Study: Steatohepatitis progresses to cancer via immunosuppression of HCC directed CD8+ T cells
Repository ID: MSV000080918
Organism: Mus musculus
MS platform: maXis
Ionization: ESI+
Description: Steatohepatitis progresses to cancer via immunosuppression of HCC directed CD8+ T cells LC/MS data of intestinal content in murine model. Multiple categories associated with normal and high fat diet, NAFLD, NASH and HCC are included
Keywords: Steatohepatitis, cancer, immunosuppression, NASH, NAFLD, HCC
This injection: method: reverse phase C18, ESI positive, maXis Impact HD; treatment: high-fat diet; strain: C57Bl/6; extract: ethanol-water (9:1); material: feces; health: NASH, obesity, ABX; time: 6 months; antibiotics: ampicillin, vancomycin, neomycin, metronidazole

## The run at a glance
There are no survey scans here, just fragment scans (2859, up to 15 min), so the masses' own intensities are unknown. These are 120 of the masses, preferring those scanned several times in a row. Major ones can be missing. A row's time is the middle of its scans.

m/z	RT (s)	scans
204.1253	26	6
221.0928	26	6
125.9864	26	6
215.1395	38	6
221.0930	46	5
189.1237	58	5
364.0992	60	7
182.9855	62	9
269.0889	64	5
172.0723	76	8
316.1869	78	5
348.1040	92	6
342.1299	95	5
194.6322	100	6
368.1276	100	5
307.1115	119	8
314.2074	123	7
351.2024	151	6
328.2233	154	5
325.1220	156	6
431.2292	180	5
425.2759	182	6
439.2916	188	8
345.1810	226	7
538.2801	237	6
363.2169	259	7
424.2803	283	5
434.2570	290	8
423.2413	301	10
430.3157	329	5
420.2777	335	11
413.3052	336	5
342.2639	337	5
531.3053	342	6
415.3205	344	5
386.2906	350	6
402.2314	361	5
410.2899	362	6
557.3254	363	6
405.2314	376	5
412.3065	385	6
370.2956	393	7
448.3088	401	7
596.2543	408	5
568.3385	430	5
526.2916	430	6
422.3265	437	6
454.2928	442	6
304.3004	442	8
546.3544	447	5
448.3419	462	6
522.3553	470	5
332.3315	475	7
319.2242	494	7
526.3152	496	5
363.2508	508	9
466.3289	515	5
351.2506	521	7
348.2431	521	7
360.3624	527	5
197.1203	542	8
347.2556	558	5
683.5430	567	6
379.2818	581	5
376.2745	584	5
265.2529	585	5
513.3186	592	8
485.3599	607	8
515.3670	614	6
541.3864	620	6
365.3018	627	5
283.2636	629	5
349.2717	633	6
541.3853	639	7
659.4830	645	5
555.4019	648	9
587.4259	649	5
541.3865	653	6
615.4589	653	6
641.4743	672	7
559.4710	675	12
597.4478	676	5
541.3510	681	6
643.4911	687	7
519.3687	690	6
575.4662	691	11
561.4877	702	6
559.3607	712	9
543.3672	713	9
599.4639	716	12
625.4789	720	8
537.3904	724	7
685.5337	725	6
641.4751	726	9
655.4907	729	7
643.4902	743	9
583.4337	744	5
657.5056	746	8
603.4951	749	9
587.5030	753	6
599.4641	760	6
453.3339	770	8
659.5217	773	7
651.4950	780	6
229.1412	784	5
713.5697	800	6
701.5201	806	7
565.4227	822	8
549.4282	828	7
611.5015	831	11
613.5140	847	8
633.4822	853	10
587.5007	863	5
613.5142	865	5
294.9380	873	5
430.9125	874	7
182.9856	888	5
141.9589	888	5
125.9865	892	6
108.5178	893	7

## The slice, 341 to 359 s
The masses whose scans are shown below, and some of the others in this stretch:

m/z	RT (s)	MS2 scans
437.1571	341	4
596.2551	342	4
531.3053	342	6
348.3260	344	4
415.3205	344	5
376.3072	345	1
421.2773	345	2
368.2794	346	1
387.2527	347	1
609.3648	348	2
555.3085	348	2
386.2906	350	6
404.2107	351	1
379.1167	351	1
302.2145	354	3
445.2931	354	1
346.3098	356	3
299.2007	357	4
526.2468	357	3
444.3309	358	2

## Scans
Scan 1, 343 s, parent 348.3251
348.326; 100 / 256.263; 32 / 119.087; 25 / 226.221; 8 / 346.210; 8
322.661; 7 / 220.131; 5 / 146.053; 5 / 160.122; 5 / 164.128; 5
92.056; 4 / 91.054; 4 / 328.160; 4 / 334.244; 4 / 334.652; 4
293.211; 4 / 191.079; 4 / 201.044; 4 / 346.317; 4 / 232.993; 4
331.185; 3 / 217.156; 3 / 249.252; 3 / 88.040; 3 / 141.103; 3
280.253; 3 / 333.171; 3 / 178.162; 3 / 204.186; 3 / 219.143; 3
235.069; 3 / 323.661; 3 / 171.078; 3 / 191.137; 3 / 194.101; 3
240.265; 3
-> Ion formula probably C23H42NO+. A better scan would help confirm this.

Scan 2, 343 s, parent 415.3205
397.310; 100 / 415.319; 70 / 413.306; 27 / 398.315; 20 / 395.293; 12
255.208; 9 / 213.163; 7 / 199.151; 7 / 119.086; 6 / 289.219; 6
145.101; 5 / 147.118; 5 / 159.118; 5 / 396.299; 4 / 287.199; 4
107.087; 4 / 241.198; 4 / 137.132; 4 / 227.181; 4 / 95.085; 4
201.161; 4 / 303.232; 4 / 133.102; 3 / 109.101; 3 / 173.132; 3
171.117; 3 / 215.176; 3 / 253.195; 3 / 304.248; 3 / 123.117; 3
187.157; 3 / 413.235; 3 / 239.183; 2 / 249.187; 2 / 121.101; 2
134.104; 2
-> Ion C27H43O3+, likely [M+H]+ of C27H42O3; structure open. A better scan would help confirm this.
Peak formulas, by exact mass:
  119.086: C9H11+
  137.132: C10H17+
  145.101: C11H13+
  397.310: C27H41O2+ loss of H2O
  415.319: precursor

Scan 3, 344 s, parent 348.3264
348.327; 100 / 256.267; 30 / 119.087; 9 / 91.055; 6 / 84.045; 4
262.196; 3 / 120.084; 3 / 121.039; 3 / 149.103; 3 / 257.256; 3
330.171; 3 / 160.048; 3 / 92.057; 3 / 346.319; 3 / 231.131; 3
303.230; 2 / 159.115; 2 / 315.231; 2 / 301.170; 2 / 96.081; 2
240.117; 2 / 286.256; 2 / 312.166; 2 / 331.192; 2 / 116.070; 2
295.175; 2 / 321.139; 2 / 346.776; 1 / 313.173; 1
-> Ion formula probably C23H42NO+. A better scan would help confirm this.

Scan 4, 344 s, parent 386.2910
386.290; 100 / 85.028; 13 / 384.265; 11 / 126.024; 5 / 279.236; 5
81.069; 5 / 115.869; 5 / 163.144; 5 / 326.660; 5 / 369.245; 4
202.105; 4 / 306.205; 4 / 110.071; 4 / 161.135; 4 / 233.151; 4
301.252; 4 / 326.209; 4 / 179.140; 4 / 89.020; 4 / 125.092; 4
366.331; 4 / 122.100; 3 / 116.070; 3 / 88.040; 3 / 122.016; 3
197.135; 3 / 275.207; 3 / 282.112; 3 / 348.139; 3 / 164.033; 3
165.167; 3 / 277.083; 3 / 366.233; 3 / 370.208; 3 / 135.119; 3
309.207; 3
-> Ion formula probably C21H40NO5+. A better scan would help confirm this.

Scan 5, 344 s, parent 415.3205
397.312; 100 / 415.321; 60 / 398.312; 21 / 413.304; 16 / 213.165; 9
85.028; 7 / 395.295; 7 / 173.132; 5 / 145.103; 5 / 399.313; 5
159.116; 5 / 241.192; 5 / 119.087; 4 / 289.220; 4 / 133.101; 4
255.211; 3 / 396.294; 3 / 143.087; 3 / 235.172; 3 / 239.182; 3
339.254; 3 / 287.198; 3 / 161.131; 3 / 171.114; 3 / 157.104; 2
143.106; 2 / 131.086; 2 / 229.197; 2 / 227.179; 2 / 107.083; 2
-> Ion formula C27H43O3+; adduct and structure open. A better scan would help confirm this.
Peak formulas, by exact mass:
  85.028: C4H5O2+
  173.132: C13H17+
  397.312: C27H41O2+ loss of H2O
  415.321: precursor

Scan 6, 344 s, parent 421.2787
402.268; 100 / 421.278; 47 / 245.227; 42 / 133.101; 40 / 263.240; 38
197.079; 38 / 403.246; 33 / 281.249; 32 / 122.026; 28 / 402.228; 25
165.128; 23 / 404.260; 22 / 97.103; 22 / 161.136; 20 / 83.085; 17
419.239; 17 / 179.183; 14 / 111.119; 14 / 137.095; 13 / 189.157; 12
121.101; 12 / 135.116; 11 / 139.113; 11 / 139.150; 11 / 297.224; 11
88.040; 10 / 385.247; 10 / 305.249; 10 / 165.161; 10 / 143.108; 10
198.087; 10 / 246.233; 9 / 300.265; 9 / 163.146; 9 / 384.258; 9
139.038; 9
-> Small ions: 165.128 C11H17O+, 135.116 C10H15+, 133.101 C10H13+, 121.101 C9H13+, 88.040 C3H6NO2+. No confident formula. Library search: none.

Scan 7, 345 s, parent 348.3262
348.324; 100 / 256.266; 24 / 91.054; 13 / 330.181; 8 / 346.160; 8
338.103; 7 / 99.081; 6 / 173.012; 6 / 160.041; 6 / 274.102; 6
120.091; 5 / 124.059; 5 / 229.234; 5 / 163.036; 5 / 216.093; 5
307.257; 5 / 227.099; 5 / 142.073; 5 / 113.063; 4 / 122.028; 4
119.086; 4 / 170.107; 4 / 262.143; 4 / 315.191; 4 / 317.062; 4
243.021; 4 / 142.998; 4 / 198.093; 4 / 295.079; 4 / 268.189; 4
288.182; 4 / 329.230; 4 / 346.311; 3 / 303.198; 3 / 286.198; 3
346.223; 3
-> Small ions: 142.998 C5H3O5+, 119.086 C9H11+, 99.081 C6H11O+, 91.054 C7H7+. No confident formula. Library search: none.

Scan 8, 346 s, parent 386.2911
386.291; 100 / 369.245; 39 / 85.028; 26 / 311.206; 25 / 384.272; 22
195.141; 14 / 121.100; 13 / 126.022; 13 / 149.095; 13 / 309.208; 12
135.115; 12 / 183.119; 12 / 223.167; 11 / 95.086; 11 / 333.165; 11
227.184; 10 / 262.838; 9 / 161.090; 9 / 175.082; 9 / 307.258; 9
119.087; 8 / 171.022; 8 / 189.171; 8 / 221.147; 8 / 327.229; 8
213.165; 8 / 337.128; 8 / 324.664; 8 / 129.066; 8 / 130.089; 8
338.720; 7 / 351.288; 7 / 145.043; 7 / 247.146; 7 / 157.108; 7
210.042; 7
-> Ion formula C21H40NO5+; adduct and structure open. A better scan would help confirm this.

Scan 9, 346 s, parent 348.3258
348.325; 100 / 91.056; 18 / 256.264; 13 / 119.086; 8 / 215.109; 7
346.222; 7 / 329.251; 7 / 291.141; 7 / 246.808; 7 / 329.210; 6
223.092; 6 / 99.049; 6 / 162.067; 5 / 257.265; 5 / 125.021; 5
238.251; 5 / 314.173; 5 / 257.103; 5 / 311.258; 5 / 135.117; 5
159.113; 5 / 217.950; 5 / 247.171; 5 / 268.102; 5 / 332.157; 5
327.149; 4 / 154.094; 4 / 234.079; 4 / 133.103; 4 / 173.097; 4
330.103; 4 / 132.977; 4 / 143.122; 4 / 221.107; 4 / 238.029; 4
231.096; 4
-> Ion formula probably C23H42NO+.

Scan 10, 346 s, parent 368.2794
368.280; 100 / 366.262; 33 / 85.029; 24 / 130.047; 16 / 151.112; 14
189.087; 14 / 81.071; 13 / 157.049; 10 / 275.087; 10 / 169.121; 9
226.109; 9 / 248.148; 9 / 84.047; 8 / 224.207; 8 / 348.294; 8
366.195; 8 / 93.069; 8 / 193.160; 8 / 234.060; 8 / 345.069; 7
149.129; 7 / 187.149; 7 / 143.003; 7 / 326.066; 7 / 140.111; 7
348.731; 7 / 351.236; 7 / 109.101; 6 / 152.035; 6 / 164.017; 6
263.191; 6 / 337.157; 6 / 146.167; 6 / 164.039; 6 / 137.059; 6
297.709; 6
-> Ion formula probably C21H38NO4+.

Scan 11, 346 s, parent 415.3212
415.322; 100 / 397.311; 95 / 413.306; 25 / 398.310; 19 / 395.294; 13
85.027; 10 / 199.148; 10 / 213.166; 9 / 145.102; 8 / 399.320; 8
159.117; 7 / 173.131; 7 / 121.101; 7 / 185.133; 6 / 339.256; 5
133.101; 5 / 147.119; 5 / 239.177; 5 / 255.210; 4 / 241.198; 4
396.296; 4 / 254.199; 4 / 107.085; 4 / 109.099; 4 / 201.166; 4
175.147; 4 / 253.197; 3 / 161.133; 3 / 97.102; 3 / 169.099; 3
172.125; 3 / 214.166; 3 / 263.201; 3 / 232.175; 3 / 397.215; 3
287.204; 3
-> [M+H-2H2O]+ of C27H46O5; probably trihydroxycholestanoic acid, CC(CCCC(C)C1CCC2C3C(O)CC4CC(O)CCC4(C)C3CC(O)C12C)C(=O)O or a near isomer. Likely class: Steroids and steroid derivatives.
Candidates for C27H46O5 [M+H-2H2O]+, with the chance of each:
  0.21 trihydroxycholestanoic acid, CC(CCCC(C)C1CCC2C3C(O)CC4CC(O)CCC4(C)C3CC(O)C12C)C(=O)O
  0.04 CC(CCCC(C)C1CC(O)C2C3C(O)CC4CC(O)CCC4(C)C3CCC12C)C(=O)O
  0.03 CCC1C(O)C2C(CC(O)C3(C)C(C(C)CC(C)C(=O)O)CCC23)C2(C)CCC(O)CC12
  0.72 something else
Peak formulas, by exact mass:
  107.085: C8H11+
  121.101: C9H13+
  133.101: C10H13+
  145.102: C11H13+
  159.117: C12H15+
  185.133: C14H17+
  199.148: C15H19+
  397.311: C27H41O2+ loss of H2O
  415.322: precursor

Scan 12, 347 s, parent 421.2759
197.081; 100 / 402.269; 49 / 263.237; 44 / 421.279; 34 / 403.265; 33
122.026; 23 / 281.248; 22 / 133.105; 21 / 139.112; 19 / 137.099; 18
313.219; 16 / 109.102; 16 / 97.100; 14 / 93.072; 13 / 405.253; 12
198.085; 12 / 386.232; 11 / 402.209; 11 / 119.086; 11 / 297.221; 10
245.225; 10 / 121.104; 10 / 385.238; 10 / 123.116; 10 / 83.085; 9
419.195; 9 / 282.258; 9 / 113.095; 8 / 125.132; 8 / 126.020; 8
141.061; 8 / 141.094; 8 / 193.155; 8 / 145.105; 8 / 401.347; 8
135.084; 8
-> Mass differences fit H2O to 403.265. Small ions: 139.112 C9H15O+, 125.132 C9H17+, 119.086 C9H11+, 83.085 C6H11+. No confident formula. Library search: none.

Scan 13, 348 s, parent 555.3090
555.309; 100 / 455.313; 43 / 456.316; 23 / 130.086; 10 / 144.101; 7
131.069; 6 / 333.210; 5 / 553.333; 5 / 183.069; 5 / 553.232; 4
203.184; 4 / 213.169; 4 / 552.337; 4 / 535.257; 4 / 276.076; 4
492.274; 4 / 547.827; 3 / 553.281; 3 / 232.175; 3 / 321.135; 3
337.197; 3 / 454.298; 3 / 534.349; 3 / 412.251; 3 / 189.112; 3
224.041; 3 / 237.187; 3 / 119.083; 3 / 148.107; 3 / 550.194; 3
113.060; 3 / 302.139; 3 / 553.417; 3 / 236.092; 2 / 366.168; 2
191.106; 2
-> Small ions: 130.086 C6H12NO2+, 113.060 C6H9O2+. No confident formula. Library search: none.

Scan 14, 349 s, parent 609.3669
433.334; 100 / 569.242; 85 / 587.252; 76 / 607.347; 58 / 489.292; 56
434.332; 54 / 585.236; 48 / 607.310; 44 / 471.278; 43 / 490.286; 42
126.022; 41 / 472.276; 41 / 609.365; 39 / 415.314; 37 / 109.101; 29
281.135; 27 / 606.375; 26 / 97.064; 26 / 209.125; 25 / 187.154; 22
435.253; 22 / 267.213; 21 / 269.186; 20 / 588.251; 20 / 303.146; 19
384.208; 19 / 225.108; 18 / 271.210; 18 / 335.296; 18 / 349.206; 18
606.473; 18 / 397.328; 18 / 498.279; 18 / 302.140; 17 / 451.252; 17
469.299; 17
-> Mass differences fit C6H8O6 to 433.334. Small ions: 109.101 C8H13+. No confident formula. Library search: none.

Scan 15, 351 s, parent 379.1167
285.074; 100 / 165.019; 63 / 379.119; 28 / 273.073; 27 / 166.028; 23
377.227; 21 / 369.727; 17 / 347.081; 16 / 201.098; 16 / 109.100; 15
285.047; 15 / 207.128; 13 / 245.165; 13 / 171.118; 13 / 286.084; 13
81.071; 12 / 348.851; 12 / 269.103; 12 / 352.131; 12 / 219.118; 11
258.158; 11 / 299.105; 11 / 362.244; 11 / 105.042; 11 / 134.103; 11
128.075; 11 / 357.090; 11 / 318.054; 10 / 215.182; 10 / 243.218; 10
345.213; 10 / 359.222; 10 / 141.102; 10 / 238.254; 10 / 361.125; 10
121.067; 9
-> Ion formula probably C17H20ClN4O4+.
Peak formulas, by exact mass:
  141.102: C7H13N2O+
  165.019: C8H5O4+
  201.098: C7H13N4O3+ loss of C10H7ClO
  269.103: C14H13N4O2+ loss of C3H7ClO2
  285.074: C14H11N3O4+•
  286.084: C13H17ClNO4+ loss of C4H3N3
  318.054: C16H13ClNO4+ loss of CH7N3
  379.119: precursor

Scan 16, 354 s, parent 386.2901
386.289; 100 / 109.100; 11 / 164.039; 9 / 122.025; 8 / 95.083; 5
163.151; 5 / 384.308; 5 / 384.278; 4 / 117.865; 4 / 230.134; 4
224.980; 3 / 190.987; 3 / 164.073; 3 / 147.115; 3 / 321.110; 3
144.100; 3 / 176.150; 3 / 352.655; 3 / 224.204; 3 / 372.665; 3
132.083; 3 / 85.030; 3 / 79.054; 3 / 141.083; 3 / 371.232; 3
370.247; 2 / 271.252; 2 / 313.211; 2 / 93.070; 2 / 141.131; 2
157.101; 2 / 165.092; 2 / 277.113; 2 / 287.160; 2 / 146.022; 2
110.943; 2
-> Ion formula probably C21H40NO5+. A better scan would help confirm this.

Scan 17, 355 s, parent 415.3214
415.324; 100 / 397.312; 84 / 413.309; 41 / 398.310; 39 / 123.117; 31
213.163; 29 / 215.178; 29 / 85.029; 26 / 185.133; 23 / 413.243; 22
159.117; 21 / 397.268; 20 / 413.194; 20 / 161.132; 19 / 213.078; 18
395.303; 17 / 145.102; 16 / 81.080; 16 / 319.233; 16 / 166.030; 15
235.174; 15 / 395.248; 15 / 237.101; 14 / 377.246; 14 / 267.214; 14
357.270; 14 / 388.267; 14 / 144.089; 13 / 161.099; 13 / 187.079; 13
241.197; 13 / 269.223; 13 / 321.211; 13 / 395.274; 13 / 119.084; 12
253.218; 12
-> Small ions: 161.132 C12H17+, 159.117 C12H15+, 123.117 C9H15+. No confident formula. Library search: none.

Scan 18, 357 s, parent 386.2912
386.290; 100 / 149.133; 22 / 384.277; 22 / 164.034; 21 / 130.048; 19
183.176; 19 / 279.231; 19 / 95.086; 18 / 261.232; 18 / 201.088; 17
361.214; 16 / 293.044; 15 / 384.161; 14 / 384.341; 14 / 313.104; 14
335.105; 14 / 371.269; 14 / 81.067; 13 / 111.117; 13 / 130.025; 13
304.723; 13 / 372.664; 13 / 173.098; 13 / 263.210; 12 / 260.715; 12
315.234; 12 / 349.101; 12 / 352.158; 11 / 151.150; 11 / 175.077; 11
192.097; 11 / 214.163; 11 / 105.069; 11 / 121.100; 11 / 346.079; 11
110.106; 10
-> Ion formula probably C21H40NO5+. A better scan would help confirm this.

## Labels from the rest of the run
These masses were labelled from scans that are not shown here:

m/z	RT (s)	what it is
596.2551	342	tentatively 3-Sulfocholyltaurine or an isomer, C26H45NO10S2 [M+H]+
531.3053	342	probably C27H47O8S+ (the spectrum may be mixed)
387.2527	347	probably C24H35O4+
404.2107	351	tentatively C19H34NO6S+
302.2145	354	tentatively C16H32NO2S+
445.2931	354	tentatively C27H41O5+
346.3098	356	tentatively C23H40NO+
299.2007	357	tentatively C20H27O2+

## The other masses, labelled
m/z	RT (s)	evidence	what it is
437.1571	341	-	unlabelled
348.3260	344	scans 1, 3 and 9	tentatively C23H42NO+
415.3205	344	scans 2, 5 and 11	likely trihydroxycholestanoic acid or an isomer, C27H46O5 [M+H-2H2O]+
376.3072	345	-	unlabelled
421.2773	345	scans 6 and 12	unlabelled
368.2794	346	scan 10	tentatively C21H38NO4+
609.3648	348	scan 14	unlabelled
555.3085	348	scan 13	unlabelled
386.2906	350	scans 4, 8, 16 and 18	tentatively C21H40NO5+
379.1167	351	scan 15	tentatively C17H20ClN4O4+
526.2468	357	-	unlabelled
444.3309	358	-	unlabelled